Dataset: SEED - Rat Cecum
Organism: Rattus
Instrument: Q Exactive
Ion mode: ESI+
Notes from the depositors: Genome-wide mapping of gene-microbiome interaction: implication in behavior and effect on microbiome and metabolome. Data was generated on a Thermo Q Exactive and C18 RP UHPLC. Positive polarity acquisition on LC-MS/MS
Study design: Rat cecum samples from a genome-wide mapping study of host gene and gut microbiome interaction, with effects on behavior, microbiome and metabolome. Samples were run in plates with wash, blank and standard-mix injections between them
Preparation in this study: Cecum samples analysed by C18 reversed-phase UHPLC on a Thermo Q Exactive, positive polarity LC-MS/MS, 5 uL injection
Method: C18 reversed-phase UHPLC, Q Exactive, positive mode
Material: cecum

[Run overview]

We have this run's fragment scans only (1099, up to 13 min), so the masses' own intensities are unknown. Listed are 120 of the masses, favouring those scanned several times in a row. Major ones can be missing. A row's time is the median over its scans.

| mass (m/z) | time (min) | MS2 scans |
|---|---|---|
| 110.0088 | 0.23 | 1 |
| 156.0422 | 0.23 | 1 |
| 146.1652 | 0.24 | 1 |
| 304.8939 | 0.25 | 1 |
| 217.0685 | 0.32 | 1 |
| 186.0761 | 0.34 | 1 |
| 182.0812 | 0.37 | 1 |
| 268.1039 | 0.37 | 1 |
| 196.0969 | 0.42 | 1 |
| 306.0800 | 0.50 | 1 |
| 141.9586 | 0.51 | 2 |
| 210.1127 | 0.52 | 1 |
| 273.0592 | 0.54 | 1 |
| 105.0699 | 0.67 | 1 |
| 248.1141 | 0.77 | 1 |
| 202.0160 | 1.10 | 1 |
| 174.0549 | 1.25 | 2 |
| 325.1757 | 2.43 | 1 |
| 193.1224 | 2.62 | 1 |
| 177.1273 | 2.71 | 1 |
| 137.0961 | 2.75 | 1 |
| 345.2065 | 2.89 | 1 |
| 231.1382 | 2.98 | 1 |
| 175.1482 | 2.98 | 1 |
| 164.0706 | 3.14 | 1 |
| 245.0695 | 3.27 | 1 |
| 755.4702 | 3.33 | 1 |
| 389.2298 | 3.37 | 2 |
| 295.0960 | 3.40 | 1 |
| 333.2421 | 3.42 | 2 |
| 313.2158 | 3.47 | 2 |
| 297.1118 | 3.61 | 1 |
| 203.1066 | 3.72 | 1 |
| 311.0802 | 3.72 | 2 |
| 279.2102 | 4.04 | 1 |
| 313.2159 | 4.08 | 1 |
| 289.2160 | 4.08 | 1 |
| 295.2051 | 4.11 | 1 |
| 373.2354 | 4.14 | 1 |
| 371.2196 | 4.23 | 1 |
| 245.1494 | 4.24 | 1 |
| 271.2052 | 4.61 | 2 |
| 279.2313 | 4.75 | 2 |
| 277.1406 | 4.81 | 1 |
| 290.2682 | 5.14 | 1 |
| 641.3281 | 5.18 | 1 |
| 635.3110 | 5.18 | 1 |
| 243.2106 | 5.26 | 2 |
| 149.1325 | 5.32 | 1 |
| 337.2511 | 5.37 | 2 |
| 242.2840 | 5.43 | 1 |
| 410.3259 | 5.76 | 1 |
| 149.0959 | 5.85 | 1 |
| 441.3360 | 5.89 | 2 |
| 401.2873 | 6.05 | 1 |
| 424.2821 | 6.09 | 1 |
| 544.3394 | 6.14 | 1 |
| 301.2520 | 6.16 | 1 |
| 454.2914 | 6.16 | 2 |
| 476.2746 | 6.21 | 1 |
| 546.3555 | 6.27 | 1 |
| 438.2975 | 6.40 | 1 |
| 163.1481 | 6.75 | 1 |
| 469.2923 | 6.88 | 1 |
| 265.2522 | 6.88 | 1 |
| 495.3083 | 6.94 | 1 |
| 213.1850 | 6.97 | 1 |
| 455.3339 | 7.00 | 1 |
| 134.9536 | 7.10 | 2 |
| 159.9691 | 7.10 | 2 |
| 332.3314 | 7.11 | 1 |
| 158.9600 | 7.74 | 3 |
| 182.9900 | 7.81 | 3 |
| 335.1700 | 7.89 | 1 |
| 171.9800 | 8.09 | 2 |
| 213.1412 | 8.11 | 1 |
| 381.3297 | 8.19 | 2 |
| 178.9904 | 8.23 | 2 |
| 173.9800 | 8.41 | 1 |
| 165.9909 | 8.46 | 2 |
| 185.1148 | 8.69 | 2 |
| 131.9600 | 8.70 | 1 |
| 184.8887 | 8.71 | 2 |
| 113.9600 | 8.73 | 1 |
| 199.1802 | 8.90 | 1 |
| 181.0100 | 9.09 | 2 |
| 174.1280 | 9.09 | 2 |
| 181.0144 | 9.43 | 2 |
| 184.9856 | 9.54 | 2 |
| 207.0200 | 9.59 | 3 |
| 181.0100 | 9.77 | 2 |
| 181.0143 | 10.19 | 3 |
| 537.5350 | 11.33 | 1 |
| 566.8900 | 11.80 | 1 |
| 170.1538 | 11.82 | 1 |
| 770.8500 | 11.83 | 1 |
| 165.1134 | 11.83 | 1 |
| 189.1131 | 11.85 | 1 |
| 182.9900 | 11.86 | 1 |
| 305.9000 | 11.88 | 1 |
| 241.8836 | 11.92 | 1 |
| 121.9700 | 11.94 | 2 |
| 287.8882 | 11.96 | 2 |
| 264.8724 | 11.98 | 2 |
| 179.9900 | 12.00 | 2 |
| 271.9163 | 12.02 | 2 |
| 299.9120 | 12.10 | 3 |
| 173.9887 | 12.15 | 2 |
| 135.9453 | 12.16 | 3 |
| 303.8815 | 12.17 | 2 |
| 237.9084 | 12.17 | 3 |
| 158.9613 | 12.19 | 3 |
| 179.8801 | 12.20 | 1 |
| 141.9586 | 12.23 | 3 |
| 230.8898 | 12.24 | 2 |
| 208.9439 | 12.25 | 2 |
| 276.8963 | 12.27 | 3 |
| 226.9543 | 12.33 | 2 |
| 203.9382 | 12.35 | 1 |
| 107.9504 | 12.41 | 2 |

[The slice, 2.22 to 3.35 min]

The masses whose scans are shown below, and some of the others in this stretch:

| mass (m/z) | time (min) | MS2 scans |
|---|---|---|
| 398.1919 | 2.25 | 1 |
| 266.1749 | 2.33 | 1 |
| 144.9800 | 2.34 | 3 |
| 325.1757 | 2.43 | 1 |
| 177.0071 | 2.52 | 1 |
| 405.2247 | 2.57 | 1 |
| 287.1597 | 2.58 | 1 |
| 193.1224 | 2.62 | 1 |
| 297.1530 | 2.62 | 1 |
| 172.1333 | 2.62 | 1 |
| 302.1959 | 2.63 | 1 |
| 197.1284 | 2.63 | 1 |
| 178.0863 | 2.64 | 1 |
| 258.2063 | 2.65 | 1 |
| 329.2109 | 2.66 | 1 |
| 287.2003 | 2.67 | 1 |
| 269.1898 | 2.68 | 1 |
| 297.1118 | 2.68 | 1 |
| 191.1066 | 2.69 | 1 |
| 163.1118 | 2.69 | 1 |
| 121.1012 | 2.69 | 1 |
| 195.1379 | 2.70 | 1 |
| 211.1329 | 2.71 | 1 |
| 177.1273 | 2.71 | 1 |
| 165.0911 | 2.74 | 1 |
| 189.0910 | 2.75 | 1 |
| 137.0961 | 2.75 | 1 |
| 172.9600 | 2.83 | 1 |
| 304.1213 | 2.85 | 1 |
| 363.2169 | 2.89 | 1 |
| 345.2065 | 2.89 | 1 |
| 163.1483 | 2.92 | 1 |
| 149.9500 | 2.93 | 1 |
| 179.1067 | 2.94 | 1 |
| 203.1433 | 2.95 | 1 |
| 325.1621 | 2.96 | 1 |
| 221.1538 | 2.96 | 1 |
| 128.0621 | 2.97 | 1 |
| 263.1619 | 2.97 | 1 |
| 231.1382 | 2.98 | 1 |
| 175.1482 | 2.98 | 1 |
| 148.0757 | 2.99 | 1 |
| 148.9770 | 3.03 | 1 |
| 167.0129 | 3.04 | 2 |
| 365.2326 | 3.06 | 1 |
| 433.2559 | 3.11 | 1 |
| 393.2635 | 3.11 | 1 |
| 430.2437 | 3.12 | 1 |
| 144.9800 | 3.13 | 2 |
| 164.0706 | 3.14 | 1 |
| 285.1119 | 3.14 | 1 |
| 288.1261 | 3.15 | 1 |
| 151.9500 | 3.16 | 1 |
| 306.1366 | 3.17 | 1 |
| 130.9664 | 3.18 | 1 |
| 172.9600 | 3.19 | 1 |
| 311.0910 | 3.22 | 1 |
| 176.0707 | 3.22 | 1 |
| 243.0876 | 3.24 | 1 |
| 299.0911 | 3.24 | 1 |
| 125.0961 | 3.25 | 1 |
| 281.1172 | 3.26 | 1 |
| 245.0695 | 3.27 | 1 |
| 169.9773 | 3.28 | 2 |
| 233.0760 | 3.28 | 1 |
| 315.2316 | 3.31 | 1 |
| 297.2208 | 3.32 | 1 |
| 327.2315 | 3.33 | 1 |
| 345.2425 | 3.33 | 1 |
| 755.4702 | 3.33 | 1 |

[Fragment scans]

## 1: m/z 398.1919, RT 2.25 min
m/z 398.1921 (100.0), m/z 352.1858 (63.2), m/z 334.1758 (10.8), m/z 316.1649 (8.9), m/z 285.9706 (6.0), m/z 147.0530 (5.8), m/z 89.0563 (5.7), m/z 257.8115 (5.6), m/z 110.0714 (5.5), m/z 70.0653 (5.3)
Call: Losses from the precursor: CH2O2 to 352.1858, CH2O2 + H2O to 334.1758. Formula candidates: C18H28N3O7+, score 0.83. The first would be C18H27N3O7 as [M+H]+. Assuming C18H28N3O7+: peaks explained: 352.1858 C17H26N3O5+, 334.1758 C17H24N3O4+, 316.1649 C17H22N3O3+, 110.0714 C5H8N3+, 70.0653 C4H8N+.

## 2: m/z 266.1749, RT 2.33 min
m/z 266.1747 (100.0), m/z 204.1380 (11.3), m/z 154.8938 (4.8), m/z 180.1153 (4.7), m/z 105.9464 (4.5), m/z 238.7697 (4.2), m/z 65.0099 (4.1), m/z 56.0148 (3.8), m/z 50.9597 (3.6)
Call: C15H24NO3+; most likely C15H23NO3 as [M+H]+. No structure assigned.

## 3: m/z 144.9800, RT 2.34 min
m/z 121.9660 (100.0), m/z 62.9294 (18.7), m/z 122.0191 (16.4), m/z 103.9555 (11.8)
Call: Reads as inorganic or metal-containing ion.

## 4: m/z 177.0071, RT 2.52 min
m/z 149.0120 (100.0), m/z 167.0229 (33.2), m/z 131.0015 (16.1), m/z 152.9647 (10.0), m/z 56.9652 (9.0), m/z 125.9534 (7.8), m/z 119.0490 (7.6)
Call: Reads as calcium adduct ion (CaC4H9O5+).

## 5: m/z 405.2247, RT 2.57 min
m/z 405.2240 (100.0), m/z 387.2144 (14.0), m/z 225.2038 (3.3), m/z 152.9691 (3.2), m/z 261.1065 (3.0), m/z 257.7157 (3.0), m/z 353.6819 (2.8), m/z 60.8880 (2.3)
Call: Tentative composition C21H34NaO6+.

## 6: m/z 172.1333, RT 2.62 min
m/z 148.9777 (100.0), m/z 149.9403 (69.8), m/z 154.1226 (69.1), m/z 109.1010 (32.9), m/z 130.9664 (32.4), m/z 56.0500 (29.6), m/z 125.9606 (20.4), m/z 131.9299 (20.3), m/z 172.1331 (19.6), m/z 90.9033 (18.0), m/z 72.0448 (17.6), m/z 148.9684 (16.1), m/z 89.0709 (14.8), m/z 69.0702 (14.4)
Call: Ion formula C9H18NO2+; adduct and structure open. Some main peaks are unassigned, so the spectrum may be mixed.

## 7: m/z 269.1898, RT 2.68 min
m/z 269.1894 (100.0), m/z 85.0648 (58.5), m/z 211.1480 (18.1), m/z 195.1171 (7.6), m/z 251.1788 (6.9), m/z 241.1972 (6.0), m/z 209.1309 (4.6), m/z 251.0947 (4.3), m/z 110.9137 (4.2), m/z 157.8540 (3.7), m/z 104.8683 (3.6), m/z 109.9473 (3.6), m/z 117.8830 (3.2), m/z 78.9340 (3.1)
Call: Ion formula C19H25O+; adduct and structure open. A better scan would help confirm this.
Peak assignments:
- 85.0648 C5H9O+
- 195.1171 C15H15+ (C4H10O lost)
- 211.1480 C16H19+ (C3H6O lost)
- 251.1788 C19H23+ (H2O lost)
- 269.1894 precursor
Ranked candidates for C19H24O [M+H]+:
- 1-(2-methylnaphthalen-1-yl)-2-propylpentan-1-one, CCCC(CCC)C(=O)c1c(C)ccc2ccccc12 0.21
- 3,5,5-trimethyl-1-naphthalen-1-ylhexan-1-one, CC(CC(=O)c1cccc2ccccc12)CC(C)(C)C 0.06
- 1-(4-methylnaphthalen-1-yl)-2-propylpentan-1-one, CCCC(CCC)C(=O)c1ccc(C)c2ccccc12 0.04
- something else 0.69

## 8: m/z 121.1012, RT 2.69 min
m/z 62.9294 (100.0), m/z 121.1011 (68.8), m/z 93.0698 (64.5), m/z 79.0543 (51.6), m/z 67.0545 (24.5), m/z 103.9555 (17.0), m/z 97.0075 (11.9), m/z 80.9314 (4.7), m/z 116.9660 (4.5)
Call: Ion formula C9H13+; adduct and structure open.
Peak assignments:
- 67.0545 C5H7+ (C4H6 lost)
- 79.0543 C6H7+ (C3H6 lost)
- 93.0698 C7H9+ (C2H4 lost)
- 121.1011 precursor

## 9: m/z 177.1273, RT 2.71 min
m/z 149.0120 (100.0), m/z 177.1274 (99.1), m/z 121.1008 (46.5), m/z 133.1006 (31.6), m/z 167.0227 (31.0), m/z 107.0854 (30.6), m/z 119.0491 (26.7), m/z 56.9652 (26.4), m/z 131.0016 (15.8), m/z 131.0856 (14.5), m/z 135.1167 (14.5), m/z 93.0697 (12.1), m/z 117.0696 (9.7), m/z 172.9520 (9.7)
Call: Ion formula C12H17O+; adduct and structure open. A better scan would help confirm this.
Peak assignments:
- 93.0697 C7H9+ (C5H8O lost)
- 107.0854 C8H11+ (C4H6O lost)
- 117.0696 C9H9+ (C3H8O lost)
- 119.0491 C8H7O+ (C4H10 lost)
- 121.1008 C9H13+ (C3H4O lost)
- 131.0856 C10H11+ (C2H6O lost)
- 133.1006 C10H13+ (C2H4O lost)
- 135.1167 C10H15+ (C2H2O lost)
- 177.1274 precursor
Ranked candidates:
- 5-(cyclohexen-1-yl)-3-methylpenta-2,4-dienal, CC(C=CC1=CCCCC1)=CC=O as [M+H]+ 0.07
- Dihydrojasmonic Acid, CCCCCC1C(=O)CCC1CC(=O)O as [M+H-2H2O]+ 0.04
- spiro[5.6]dodeca-8,11-dien-5-one, O=C1CCCCC12C=CCC=CC2 as [M+H]+ 0.04
- something else 0.85

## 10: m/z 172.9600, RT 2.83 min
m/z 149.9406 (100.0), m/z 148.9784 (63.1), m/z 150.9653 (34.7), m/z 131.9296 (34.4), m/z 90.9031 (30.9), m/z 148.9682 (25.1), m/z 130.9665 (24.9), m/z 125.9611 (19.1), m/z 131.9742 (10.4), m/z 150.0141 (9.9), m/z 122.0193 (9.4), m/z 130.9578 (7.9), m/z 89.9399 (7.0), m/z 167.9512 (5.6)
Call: Reads as inorganic or metal-containing ion.

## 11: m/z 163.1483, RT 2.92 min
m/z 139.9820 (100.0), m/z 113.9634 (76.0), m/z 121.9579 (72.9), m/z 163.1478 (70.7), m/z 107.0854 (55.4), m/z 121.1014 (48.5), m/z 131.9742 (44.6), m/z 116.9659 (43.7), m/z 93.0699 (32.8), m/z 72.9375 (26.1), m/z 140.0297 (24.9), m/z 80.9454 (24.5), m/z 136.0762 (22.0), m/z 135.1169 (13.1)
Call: Ion formula C12H19+; adduct and structure open. A better scan would help confirm this. Some main peaks are unassigned, so the spectrum may be mixed.

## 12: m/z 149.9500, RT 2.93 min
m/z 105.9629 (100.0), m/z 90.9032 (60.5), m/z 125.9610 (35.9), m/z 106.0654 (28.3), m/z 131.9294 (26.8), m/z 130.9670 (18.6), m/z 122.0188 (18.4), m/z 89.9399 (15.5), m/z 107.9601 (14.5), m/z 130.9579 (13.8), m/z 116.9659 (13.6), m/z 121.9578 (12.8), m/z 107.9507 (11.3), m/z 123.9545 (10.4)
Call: Reads as inorganic or metal-containing ion.

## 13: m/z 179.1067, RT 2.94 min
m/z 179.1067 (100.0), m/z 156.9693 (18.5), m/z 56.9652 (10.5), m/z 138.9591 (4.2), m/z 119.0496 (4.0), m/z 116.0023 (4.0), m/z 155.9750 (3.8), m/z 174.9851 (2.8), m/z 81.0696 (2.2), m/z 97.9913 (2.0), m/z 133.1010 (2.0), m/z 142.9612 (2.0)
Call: Ion formula C11H15O2+; adduct and structure open. A better scan would help confirm this.

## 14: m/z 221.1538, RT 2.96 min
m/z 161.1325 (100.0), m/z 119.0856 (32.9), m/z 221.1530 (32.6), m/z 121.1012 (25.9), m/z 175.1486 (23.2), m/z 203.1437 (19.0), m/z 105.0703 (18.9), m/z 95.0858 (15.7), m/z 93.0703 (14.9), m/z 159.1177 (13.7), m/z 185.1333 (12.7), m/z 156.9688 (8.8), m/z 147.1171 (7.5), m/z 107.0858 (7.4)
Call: C14H21O2+; most likely C14H20O2 as [M+H]+. No structure assigned.
Peak assignments:
- 93.0703 C7H9+
- 95.0858 C7H11+
- 105.0703 C8H9+
- 107.0858 C8H11+
- 119.0856 C9H11+
- 121.1012 C9H13+
- 147.1171 C11H15+ (C3H6O2 lost)
- 159.1177 C12H15+ (C2H6O2 lost)
- 161.1325 C12H17+ (C2H4O2 lost)
- 175.1486 C13H19+ (CH2O2 lost)
- 185.1333 C14H17+ (2 H2O lost)
- 203.1437 C14H19O+ (H2O lost)
- 221.1530 precursor

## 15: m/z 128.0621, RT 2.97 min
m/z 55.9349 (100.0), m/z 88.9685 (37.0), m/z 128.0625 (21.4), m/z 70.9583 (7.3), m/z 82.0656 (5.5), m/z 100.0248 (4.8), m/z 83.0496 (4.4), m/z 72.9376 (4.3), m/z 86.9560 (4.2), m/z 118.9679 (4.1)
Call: Reads as inorganic or metal-containing ion.

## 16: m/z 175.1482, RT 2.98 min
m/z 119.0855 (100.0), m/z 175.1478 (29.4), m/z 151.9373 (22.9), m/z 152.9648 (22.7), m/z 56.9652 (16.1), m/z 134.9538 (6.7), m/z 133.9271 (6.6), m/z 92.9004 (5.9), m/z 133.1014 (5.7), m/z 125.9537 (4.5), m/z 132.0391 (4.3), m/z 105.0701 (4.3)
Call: Tentative composition C13H19+.
Peak assignments:
- 105.0701 C8H9+ (C5H10 lost)
- 119.0855 C9H11+ (C4H8 lost)
- 133.1014 C10H13+ (C3H6 lost)
- 175.1478 precursor

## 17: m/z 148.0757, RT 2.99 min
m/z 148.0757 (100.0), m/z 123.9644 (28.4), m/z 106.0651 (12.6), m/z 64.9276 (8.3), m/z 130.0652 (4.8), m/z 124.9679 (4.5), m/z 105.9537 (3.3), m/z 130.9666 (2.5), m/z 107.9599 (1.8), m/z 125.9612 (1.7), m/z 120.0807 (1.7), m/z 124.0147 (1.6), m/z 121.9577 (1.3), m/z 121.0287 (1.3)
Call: Ion formula C9H10NO+; adduct and structure open.

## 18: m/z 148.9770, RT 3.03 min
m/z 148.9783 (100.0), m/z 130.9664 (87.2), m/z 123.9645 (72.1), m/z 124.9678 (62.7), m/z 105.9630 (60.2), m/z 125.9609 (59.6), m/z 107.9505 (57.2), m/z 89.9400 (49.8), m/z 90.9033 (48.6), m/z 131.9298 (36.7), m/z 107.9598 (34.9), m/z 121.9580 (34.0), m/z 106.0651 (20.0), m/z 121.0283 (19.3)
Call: Reads as iron adduct ion (FeC2H7NO3+). A better scan would help confirm this.

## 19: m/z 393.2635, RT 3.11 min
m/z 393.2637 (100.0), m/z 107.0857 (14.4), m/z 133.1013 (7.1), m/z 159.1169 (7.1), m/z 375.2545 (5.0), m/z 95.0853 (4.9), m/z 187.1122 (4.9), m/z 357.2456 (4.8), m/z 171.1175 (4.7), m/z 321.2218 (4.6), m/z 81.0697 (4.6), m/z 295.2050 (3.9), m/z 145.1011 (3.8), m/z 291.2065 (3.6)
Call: Tentative composition C23H37O5+.
Peak assignments:
- 81.0697 C6H9+
- 95.0853 C7H11+
- 107.0857 C8H11+
- 133.1013 C10H13+
- 145.1011 C11H13+
- 159.1169 C12H15+
- 171.1175 C13H15+
- 187.1122 C13H15O+
- 295.2050 C21H27O+
- 321.2218 C23H29O+
- 393.2637 precursor
Ranked candidates for C23H36O5 [M+H]+:
- CC1C(=O)C23C4CC5C(C)(C)CCC(O)C5(C)C2C(O)CC1C3OC(C)(C)O4 0.06
- CC12CCC(C(O)CO)CC1=CCC1C2C(=O)CC2(C)C(C(O)CO)CCC12 0.06
- CC1=C2C(O)C(=O)C3(C)C(O)CC4OCC4(C)C3C(C)C(O)(CC1C)C2(C)C 0.05
- CC1=C2C(C)C(=O)C3(C)C(O)CC4OCC4(C)C3C(C)C(O)(CC1O)C2(C)C 0.05
- CC12CCC(O)CC1(O)CCC1C2CCC2(C)C(C3COC(=O)C3)CCC12O 0.03
- something else 0.75

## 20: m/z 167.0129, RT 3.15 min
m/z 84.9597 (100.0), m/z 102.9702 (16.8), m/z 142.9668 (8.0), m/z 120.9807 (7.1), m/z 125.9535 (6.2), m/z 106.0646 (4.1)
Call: Reads as calcium adduct ion (CaC5H7N2O2+).

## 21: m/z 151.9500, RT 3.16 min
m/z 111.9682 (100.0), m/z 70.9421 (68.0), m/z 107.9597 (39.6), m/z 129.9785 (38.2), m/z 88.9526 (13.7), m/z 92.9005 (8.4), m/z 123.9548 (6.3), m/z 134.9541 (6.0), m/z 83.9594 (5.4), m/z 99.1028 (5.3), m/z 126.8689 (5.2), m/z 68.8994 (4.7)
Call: Reads as inorganic or metal-containing ion.

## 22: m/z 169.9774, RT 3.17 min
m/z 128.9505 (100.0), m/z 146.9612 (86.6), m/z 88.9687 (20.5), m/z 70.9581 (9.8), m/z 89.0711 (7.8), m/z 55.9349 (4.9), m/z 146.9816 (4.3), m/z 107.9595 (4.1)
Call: Reads as inorganic or metal-containing ion.

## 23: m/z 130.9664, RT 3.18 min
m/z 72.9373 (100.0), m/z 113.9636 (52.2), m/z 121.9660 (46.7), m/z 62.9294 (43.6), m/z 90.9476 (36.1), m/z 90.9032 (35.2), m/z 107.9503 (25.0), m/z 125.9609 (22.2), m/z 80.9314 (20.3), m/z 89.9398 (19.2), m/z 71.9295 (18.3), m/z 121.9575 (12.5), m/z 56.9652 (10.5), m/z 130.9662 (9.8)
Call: Reads as inorganic or metal-containing ion.

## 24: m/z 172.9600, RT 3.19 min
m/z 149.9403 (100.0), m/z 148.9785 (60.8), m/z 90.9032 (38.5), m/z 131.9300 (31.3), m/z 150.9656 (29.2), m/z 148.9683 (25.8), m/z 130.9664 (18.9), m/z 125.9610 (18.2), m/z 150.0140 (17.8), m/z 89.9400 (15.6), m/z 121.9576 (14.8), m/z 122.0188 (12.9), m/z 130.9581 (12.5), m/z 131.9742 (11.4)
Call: Reads as inorganic or metal-containing ion.

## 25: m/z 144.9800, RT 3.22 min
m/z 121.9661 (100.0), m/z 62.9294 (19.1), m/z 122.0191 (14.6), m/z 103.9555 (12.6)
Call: Reads as inorganic or metal-containing ion.

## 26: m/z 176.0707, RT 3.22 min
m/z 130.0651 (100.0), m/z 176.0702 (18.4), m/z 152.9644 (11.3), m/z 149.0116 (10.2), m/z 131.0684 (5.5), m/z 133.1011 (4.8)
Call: C10H10NO2+; most likely C10H9NO2 as [M+H]+. No structure assigned. A better scan would help confirm this.
Peak assignments:
- 130.0651 C9H8N+ (CH2O2 lost)
- 176.0702 precursor
Ranked candidates for C10H9NO2 [M+H]+:
- Indole-3-acetic acid, O=C(O)Cc1c[nH]c2ccccc12 0.22
- something else 0.78

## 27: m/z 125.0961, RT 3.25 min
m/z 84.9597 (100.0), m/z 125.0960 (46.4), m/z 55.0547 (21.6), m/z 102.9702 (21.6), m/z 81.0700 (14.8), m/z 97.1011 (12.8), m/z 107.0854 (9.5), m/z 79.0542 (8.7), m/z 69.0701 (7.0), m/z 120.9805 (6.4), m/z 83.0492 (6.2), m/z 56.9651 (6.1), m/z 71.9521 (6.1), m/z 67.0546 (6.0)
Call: C8H13O+; most likely C8H12O as [M+H]+. No structure assigned. Some main peaks are unassigned, so the spectrum may be mixed.

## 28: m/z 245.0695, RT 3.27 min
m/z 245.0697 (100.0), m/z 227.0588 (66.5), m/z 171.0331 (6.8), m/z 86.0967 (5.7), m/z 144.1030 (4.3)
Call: Reads as metal adduct ion. A better scan would help confirm this.

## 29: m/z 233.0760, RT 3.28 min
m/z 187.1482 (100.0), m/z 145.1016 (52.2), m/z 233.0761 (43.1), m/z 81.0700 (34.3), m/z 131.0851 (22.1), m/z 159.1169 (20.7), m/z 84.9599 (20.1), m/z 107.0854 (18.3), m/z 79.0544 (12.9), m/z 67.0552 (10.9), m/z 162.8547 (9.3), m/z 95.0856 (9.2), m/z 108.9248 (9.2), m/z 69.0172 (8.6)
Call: Not annotated.

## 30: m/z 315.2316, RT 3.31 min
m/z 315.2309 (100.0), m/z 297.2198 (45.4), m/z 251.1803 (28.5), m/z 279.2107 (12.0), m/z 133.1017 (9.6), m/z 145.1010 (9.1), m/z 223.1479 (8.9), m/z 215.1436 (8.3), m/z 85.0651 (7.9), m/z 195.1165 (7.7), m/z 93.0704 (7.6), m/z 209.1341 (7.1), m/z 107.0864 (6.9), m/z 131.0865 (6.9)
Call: Ion formula C21H31O2+; adduct and structure open.

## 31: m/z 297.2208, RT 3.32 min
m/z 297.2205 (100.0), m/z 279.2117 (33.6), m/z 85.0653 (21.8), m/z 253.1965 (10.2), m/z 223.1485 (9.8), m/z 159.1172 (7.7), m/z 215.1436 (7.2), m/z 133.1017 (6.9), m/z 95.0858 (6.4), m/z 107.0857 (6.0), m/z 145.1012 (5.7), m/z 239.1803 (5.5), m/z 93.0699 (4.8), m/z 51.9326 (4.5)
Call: Tentative composition C21H29O+.
Peak assignments:
- 85.0653 C5H9O+
- 93.0699 C7H9+
- 95.0858 C7H11+
- 107.0857 C8H11+
- 133.1017 C10H13+
- 145.1012 C11H13+
- 159.1172 C12H15+
- 215.1436 C15H19O+ (C6H10 lost)
- 223.1485 C17H19+ (C4H10O lost)
- 239.1803 C18H23+ (C3H6O lost)
- 279.2117 C21H27+ (H2O lost)
- 297.2205 precursor
Ranked candidates:
- CC(=O)C1=CCC2C3CC=C4C=CCCC4(C)C3CCC12C as [M+H]+ 0.09
- 16-Dehydropregnenolone, CC(=O)C1=CCC2C3CC=C4CC(O)CCC4(C)C3CCC12C as [M+H-H2O]+ 0.07
- CC(=O)C1=CCC2C3=CC=C4CCCCC4(C)C3CCC12C as [M+H]+ 0.07
- CC(=O)C1=CC=C2C3=CCC4CCCCC4(C)C3CCC12C as [M+H]+ 0.06
- something else 0.71

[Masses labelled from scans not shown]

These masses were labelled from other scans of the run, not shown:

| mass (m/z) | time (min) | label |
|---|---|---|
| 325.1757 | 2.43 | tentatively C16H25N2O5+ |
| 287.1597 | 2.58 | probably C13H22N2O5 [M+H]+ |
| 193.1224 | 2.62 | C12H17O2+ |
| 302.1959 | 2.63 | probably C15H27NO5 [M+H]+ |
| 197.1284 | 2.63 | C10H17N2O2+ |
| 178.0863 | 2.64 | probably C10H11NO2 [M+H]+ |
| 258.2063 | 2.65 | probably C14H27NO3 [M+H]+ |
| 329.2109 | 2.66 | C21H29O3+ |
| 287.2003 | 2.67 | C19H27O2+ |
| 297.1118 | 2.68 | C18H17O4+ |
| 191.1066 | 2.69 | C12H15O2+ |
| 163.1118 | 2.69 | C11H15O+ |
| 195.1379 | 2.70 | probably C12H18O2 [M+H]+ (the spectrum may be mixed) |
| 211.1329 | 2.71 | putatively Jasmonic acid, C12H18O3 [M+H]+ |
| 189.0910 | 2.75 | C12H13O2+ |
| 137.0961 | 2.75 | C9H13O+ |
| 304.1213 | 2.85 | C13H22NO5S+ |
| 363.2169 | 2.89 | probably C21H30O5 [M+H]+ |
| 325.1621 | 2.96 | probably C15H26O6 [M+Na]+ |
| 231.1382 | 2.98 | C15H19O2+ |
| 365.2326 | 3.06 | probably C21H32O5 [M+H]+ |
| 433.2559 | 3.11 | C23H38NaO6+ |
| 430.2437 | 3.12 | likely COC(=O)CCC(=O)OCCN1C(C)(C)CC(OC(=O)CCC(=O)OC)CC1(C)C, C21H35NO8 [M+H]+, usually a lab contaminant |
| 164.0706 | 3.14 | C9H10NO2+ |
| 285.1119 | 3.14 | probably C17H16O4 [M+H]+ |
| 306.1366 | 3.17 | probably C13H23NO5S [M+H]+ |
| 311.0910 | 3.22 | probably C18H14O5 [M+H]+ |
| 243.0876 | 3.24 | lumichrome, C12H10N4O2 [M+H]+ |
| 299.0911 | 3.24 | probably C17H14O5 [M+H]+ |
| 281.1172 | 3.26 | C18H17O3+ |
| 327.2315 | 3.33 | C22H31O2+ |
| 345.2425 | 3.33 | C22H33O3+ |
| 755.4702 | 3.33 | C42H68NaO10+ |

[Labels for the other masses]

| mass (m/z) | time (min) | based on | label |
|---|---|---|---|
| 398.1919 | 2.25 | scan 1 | not assigned |
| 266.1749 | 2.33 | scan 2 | probably C15H23NO3 [M+H]+ |
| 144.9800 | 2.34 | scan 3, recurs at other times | probably an inorganic or metal-containing ion (perhaps background, or a peak's tail) |
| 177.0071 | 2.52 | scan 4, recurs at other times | probably a calcium adduct ion (perhaps background, or a peak's tail) |
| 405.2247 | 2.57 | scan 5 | tentatively C21H34NaO6+ |
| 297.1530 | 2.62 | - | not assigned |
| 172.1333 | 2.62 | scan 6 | probably C9H18NO2+ (the spectrum may be mixed) |
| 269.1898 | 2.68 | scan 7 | probably C19H25O+ |
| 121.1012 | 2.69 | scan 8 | C9H13+ |
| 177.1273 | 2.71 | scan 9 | probably C12H17O+ |
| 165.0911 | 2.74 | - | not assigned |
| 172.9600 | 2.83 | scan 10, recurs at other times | probably an inorganic or metal-containing ion (perhaps background, or a peak's tail) |
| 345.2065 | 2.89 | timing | probably [M+H-H2O]+ of the molecule that gives 363.2169 (C21H30O5) |
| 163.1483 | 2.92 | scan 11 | probably C12H19+ (the spectrum may be mixed) |
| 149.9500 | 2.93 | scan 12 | probably an inorganic or metal-containing ion |
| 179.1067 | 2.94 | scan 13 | probably C11H15O2+ |
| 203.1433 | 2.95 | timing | probably [M+H-H2O]+ of the molecule that gives 221.1538 (C14H20O2) |
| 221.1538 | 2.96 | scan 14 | probably C14H20O2 [M+H]+ |
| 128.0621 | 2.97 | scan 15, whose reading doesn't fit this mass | not assigned |
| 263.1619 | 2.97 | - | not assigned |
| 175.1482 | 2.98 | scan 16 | tentatively C13H19+ |
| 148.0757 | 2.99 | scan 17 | probably C9H10NO+ |
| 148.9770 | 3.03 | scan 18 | probably an iron adduct ion |
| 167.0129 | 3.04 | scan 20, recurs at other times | probably a calcium adduct ion (perhaps background, or a peak's tail) |
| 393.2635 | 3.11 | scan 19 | tentatively C23H37O5+ |
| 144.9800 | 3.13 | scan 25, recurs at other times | probably an inorganic or metal-containing ion (perhaps background, or a peak's tail) |
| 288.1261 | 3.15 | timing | probably [M+H-H2O]+ of the molecule that gives 306.1366 (C13H23NO5S) |
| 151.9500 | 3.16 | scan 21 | probably an inorganic or metal-containing ion |
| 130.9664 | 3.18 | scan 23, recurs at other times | probably an inorganic or metal-containing ion (perhaps background, or a peak's tail) |
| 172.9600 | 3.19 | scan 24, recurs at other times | probably an inorganic or metal-containing ion (perhaps background, or a peak's tail) |
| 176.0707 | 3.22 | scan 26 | probably C10H9NO2 [M+H]+ |
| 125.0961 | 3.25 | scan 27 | probably C8H12O [M+H]+ (the spectrum may be mixed) |
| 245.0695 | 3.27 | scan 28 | probably a metal adduct ion |
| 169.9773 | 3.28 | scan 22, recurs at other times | probably an inorganic or metal-containing ion (perhaps background, or a peak's tail) |
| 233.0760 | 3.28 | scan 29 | not assigned |
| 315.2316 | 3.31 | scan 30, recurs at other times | probably C21H31O2+ (perhaps background, or a peak's tail) |
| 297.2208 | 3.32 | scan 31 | tentatively C21H29O+ |

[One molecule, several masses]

- At 2.89 min, 2 masses probably come from one molecule, C21H30O5: 363.2169 [M+H]+ and 345.2065 [M+H-H2O]+.
- At 2.96 min, 2 masses probably come from one molecule, C14H20O2: 221.1538 [M+H]+ and 203.1433 [M+H-H2O]+.
- At 3.17 min, 2 masses probably come from one molecule, C13H23NO5S: 306.1366 [M+H]+ and 288.1261 [M+H-H2O]+.